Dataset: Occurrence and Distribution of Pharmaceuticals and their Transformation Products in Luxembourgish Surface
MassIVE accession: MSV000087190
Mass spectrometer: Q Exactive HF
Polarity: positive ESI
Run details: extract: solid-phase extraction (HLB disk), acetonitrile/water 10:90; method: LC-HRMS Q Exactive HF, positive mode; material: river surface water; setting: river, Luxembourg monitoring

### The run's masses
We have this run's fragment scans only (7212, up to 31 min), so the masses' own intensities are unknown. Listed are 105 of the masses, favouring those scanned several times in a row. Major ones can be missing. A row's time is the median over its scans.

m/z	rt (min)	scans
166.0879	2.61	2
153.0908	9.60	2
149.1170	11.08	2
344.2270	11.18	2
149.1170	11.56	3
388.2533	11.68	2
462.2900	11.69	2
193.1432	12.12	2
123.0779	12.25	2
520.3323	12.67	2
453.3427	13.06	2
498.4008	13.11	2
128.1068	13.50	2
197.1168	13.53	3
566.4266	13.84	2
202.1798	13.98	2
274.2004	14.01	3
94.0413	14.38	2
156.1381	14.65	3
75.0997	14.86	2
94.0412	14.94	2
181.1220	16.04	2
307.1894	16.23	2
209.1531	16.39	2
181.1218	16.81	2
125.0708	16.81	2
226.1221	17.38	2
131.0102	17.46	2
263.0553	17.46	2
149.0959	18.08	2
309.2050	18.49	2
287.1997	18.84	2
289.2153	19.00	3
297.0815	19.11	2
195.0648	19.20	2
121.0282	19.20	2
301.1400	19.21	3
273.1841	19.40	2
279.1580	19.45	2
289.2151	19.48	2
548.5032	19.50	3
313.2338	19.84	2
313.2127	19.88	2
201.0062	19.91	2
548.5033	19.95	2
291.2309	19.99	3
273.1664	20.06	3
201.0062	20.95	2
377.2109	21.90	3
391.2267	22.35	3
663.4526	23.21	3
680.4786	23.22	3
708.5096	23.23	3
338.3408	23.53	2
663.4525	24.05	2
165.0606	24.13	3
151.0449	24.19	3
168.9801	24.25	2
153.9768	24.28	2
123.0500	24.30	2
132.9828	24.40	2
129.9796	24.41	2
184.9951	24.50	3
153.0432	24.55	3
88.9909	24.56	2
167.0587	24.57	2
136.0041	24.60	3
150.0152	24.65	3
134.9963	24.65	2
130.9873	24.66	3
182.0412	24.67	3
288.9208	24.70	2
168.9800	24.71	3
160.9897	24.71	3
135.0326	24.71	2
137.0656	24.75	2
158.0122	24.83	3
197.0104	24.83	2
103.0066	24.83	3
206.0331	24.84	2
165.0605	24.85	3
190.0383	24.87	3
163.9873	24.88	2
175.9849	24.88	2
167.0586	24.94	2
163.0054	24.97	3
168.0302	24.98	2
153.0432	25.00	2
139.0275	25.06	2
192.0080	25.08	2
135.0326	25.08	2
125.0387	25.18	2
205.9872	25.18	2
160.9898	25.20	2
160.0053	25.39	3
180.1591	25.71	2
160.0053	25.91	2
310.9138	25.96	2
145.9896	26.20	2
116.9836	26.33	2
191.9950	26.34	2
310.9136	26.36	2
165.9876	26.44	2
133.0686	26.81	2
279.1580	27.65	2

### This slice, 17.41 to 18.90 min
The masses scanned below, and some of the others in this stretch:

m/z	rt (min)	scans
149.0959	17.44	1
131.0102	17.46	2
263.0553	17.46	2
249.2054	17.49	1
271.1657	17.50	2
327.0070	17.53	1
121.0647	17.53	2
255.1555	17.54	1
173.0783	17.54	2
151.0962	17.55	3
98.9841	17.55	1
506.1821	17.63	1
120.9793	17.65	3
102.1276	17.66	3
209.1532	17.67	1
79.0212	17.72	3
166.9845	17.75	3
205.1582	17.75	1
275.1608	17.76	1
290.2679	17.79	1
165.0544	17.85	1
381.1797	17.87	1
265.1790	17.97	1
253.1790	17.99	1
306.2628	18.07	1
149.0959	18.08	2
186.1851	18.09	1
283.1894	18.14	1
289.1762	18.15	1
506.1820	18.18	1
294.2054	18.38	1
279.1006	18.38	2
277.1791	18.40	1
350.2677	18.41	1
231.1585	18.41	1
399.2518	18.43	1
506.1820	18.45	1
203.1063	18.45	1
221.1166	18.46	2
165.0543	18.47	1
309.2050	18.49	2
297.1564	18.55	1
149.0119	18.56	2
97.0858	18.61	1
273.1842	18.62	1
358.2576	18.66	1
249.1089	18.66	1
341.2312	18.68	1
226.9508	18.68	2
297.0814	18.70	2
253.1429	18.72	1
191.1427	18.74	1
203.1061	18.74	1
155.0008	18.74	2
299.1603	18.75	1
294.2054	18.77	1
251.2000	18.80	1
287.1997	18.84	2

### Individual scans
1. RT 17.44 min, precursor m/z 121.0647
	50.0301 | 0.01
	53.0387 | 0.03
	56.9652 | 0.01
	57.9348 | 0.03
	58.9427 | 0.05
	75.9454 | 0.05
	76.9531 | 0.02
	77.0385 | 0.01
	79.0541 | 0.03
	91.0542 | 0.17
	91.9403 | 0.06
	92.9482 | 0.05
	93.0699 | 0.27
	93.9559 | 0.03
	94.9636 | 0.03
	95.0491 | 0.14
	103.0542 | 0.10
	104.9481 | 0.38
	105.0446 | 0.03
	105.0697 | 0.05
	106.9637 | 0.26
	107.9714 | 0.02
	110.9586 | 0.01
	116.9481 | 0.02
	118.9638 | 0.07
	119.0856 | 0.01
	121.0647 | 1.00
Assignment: Composition C8H9O+; not identified further.

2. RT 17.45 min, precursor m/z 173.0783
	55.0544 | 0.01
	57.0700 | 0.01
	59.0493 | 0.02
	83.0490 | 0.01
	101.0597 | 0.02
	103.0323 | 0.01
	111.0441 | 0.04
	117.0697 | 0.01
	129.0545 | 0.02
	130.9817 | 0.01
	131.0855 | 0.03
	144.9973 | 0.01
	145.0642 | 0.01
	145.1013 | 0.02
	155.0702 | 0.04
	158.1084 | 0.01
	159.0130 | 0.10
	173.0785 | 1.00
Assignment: Ion formula probably C6H14NaO4+. Another ion of the same compound would help confirm this.

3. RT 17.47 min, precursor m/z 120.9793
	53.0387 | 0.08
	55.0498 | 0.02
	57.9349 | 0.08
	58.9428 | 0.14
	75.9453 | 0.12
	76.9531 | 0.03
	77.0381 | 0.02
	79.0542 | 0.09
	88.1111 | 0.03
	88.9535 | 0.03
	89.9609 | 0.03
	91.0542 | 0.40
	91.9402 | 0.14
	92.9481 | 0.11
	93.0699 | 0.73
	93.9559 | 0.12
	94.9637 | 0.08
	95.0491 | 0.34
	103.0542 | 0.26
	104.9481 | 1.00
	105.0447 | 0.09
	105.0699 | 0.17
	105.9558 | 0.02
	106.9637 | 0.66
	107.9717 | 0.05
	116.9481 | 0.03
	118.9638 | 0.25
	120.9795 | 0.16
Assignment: Likely nickel adduct ion: NiC2H7O2+.

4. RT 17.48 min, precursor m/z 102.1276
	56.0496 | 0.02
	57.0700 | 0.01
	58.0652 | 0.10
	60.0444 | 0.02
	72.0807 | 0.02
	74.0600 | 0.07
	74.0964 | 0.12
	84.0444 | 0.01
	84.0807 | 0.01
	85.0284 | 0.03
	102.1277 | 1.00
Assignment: [M+H]+ of C6H15N; best candidate, uncertain: Triethylamine, CCN(CC)CC.
Peak assignments:
m/z 102.1277 C6H16N+ precursor
m/z 74.0964 C4H12N+
m/z 72.0807 C4H10N+
m/z 58.0652 C3H8N+
m/z 57.0700 C4H9+
Structure candidates for C6H15N [M+H]+, most likely first:
56% Triethylamine, CCN(CC)CC
44% none of these

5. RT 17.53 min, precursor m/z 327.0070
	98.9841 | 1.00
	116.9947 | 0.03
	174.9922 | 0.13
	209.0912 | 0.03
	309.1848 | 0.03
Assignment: Composition C9H19Cl3O4P+; not identified further.
Structure candidates for C9H18Cl3O4P [M+H]+, most likely first:
28% Tris(1-chloro-2-propyl)phosphate, CC(CCl)OP(=O)(OC(C)CCl)OC(C)CCl
5% bis(1-chloropropan-2-yl) 2-chloropropyl phosphate, CC(Cl)COP(=O)(OC(C)CCl)OC(C)CCl
4% Tris(2-chloropropyl) phosphate, CC(Cl)COP(=O)(OCC(C)Cl)OCC(C)Cl
63% none of these

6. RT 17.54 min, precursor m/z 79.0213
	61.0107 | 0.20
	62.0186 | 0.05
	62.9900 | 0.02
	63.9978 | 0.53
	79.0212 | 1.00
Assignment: C2H6OS, seen as [M+H]+; assigned to Dimethyl sulfoxide, C[S+](C)[O-].
Peak assignments:
m/z 79.0212 C2H7OS+ precursor
m/z 61.0107 C2H5S+
Structure candidates for C2H6OS [M+H]+, most likely first:
90% Dimethyl sulfoxide, C[S+](C)[O-]
10% none of these

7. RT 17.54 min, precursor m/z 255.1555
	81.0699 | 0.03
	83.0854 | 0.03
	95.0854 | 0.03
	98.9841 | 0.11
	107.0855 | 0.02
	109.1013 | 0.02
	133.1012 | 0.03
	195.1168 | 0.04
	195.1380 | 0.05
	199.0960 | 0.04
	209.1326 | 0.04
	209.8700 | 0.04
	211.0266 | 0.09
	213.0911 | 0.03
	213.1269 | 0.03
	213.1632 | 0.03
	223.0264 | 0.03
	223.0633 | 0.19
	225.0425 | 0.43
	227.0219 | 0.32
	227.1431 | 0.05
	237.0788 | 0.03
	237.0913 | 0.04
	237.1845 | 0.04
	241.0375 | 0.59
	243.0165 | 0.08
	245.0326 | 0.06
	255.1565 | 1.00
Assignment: Fragments with one fitting formula: 83.0854 C6H11+. No formula scored well. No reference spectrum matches.

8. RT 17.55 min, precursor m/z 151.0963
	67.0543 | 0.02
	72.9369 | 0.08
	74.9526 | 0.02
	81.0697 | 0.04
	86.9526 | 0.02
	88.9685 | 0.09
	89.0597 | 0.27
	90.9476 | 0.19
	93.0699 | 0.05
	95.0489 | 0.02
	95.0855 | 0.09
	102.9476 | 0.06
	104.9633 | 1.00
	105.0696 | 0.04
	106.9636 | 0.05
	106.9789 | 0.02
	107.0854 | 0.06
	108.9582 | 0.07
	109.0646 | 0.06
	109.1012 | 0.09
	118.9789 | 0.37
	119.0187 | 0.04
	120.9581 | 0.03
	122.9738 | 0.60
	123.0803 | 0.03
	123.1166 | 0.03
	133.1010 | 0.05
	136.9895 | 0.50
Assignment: Ion C6H15O4+, likely [M+H]+ of C6H14O4; structure open. Some main peaks are unassigned, so the spectrum may be mixed.

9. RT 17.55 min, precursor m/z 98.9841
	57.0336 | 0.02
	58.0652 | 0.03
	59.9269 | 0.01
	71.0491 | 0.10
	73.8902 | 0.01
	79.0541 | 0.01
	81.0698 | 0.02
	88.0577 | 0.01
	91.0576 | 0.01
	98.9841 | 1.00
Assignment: No formula scored well. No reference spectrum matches.

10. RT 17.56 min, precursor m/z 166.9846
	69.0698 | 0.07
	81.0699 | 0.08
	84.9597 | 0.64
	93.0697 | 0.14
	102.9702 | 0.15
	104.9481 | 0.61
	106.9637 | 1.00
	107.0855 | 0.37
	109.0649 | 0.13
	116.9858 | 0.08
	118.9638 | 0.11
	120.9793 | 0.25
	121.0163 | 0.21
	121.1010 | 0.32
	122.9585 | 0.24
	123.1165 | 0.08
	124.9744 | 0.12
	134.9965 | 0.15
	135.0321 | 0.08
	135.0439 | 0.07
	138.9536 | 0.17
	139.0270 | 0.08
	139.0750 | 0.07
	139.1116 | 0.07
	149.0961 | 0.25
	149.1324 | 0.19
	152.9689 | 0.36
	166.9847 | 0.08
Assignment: Likely nickel adduct ion: NiC3H9O4+.

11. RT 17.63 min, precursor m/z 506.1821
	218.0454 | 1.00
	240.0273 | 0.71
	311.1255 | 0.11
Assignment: Candidate ion formulas, none certain: C19H33NNaO13+ 0.12. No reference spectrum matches.

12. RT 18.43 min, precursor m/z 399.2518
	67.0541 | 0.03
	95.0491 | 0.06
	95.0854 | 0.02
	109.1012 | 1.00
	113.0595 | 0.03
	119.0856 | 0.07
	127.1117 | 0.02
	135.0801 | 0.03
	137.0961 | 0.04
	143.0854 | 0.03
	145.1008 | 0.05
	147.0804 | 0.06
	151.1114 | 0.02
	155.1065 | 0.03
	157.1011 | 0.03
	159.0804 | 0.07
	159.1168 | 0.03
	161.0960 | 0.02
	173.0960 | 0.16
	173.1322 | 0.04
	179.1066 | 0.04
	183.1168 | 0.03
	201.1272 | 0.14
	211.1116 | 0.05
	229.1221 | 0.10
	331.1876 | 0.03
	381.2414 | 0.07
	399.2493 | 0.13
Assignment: Ion C25H35O4+, likely [M+H]+ of C25H34O4; structure open.
Peak assignments:
m/z 399.2493 C25H35O4+ precursor
m/z 381.2414 C25H33O3+
m/z 229.1221 C15H17O2+
m/z 211.1116 C15H15O+
m/z 201.1272 C14H17O+
m/z 173.1322 C13H17+
m/z 173.0960 C12H13O+
m/z 159.0804 C11H11O+
m/z 147.0804 C10H11O+
m/z 145.1008 C11H13+
m/z 119.0856 C9H11+
m/z 109.1012 C8H13+
m/z 95.0491 C6H7O+

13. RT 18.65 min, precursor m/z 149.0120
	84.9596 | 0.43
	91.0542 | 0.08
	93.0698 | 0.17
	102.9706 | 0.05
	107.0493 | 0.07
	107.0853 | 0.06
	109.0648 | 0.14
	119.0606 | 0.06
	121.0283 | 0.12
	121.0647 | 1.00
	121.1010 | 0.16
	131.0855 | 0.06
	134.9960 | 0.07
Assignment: No formula scored well. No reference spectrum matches.

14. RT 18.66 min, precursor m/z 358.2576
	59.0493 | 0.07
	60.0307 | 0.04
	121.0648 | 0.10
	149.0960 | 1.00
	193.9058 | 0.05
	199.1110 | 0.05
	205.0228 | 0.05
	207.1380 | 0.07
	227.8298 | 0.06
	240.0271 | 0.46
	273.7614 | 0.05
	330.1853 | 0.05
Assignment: Ion formula probably C19H36NO5+. A better scan would help confirm this.
Peak assignments:
m/z 149.0960 C10H13O+
m/z 121.0648 C8H9O+
m/z 59.0493 C3H7O+

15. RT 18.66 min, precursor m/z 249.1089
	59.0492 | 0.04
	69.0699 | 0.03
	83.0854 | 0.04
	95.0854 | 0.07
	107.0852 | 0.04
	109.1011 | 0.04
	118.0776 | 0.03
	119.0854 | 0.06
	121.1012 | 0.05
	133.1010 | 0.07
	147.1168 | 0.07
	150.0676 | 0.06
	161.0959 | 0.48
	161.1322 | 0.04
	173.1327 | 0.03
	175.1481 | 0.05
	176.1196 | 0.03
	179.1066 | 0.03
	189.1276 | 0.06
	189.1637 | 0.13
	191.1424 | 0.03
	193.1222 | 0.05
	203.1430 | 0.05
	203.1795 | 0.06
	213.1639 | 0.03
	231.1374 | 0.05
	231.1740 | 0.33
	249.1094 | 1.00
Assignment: Ion C12H18NaO4+, likely [M+Na]+ of C12H18O4; structure open. Another ion of the same compound would help confirm this.
Peak assignments:
m/z 249.1094 C12H18NaO4+ precursor
m/z 179.1066 C11H15O2+
m/z 161.0959 C11H13O+
m/z 150.0676 C9H10O2+•
m/z 147.1168 C11H15+
m/z 133.1010 C10H13+
m/z 121.1012 C9H13+
m/z 119.0854 C9H11+
m/z 109.1011 C8H13+
m/z 107.0852 C8H11+
m/z 95.0854 C7H11+
m/z 83.0854 C6H11+
m/z 69.0699 C5H9+
m/z 59.0492 C3H7O+

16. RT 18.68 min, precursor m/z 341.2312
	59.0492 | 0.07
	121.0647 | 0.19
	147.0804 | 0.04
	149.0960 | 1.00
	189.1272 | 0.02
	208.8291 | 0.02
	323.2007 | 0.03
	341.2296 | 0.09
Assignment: Ion formula probably C19H33O5+.
Peak assignments:
m/z 341.2296 C19H33O5+ precursor
m/z 149.0960 C10H13O+
m/z 147.0804 C10H11O+
m/z 121.0647 C8H9O+
m/z 59.0492 C3H7O+

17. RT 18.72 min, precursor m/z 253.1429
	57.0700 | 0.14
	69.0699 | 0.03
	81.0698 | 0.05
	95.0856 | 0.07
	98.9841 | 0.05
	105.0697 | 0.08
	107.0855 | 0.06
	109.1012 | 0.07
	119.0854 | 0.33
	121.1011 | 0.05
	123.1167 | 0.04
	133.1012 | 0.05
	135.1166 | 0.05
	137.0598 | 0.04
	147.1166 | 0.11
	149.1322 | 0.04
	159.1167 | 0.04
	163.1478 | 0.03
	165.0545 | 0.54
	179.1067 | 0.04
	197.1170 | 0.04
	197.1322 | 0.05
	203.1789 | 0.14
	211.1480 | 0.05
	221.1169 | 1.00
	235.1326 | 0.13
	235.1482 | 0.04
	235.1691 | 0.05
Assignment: Ion C14H21O4+, likely [M+H]+ of C14H20O4; structure open.
Peak assignments:
m/z 235.1326 C14H19O3+
m/z 221.1169 C13H17O3+
m/z 179.1067 C11H15O2+
m/z 165.0545 C9H9O3+
m/z 147.1166 C11H15+
m/z 135.1166 C10H15+
m/z 133.1012 C10H13+
m/z 123.1167 C9H15+
m/z 121.1011 C9H13+
m/z 119.0854 C9H11+
m/z 109.1012 C8H13+
m/z 107.0855 C8H11+
m/z 105.0697 C8H9+
m/z 95.0856 C7H11+
m/z 81.0698 C6H9+
m/z 57.0700 C4H9+

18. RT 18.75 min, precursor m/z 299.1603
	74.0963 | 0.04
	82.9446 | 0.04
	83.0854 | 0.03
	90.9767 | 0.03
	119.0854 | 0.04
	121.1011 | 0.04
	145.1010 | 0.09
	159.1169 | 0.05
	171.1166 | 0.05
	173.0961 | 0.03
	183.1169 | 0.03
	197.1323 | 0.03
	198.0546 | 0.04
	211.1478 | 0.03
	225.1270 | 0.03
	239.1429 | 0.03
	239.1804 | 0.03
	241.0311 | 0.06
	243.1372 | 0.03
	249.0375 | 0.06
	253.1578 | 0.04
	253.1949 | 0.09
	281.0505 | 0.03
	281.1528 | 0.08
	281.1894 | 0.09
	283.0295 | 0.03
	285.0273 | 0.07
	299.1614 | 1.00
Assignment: Ion formula probably C14H23N2O5+. This spectrum alone may not be enough to confirm it.

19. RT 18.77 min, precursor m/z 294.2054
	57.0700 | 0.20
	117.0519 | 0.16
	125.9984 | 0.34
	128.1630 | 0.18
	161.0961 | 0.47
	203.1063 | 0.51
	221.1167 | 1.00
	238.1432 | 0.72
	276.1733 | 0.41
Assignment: Ion formula probably C17H28NO3+.
Peak assignments:
m/z 276.1733 C17H24O3+•
m/z 238.1432 C13H20NO3+
m/z 221.1167 C13H17O3+
m/z 161.0961 C11H13O+
m/z 57.0700 C4H9+

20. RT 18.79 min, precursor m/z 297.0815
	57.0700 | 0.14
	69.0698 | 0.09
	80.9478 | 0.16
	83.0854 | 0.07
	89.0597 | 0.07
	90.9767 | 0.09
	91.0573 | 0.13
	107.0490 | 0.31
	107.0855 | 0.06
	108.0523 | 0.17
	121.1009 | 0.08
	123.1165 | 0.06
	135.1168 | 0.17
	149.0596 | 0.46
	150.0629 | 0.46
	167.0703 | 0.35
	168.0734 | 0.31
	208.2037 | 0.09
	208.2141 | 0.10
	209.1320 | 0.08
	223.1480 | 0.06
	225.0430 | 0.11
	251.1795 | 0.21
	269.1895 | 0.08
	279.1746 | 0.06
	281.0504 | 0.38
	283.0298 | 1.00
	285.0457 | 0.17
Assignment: Fragments with one fitting formula: 89.0597 C4H9O2+, 83.0854 C6H11+, 69.0698 C5H9+, 57.0700 C4H9+. No formula scored well. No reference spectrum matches.

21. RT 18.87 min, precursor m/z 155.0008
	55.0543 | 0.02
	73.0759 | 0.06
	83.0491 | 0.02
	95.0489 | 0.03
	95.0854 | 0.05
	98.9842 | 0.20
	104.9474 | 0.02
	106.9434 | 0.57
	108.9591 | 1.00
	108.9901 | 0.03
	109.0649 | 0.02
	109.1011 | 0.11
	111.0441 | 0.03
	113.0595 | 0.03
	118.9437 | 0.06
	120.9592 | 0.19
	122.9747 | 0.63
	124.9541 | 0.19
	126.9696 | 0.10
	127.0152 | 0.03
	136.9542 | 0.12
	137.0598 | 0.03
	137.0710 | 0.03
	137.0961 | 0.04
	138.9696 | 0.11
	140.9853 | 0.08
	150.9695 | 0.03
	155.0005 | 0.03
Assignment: Precursor loses C2H4 to 126.9696, CH4O to 122.9747, C2H6O to 108.9591. No formula scored well. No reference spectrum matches.

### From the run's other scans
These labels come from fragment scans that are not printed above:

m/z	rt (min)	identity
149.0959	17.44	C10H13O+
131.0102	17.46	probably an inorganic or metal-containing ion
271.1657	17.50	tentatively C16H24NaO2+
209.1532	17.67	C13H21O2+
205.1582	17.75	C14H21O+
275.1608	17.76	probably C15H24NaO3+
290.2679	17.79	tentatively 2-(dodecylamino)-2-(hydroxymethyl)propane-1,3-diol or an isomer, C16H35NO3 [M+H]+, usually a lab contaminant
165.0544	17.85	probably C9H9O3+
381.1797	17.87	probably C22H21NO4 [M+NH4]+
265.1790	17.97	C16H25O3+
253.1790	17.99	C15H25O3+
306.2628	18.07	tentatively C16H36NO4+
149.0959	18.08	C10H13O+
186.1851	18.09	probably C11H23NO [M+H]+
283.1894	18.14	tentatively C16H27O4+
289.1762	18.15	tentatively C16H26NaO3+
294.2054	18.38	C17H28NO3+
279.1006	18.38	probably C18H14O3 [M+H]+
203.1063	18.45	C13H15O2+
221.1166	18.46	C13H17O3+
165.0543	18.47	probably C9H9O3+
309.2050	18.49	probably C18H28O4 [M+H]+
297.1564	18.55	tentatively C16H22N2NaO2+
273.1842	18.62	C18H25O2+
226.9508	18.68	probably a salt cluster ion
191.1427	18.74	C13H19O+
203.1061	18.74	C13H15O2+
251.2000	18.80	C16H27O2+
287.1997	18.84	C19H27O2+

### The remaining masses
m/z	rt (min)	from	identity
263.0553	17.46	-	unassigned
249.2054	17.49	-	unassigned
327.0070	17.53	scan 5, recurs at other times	C9H19Cl3O4P+ (perhaps background, or a peak's tail)
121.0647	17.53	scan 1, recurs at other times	probably C8H9O+ (perhaps background, or a peak's tail)
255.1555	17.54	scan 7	unassigned
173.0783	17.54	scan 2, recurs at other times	tentatively C6H14NaO4+ (perhaps background, or a peak's tail)
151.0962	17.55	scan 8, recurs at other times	probably C6H14O4 [M+H]+ (the spectrum may be mixed) (perhaps background, or a peak's tail)
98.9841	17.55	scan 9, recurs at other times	unassigned (perhaps background, or a peak's tail)
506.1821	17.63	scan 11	unassigned
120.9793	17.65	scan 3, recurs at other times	probably a nickel adduct ion (perhaps background, or a peak's tail)
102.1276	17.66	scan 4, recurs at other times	tentatively Triethylamine, C6H15N [M+H]+, usually a lab contaminant (perhaps background, or a peak's tail)
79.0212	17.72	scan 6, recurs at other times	Dimethyl sulfoxide, C2H6OS [M+H]+, usually a lab contaminant (perhaps background, or a peak's tail)
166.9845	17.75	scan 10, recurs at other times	probably a nickel adduct ion (perhaps background, or a peak's tail)
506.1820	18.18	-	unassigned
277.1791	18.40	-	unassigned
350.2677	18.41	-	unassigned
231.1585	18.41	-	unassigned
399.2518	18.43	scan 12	probably C25H34O4 [M+H]+
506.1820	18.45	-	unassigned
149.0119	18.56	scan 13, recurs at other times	unassigned (perhaps background, or a peak's tail)
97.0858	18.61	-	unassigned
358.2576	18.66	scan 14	tentatively C19H36NO5+
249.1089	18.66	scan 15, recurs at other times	probably C12H18O4 [M+Na]+ (perhaps background, or a peak's tail)
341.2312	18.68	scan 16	tentatively C19H33O5+
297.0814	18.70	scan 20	unassigned
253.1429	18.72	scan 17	probably C14H20O4 [M+H]+
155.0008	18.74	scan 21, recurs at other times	unassigned (perhaps background, or a peak's tail)
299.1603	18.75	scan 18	tentatively C14H23N2O5+
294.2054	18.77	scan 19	tentatively C17H28NO3+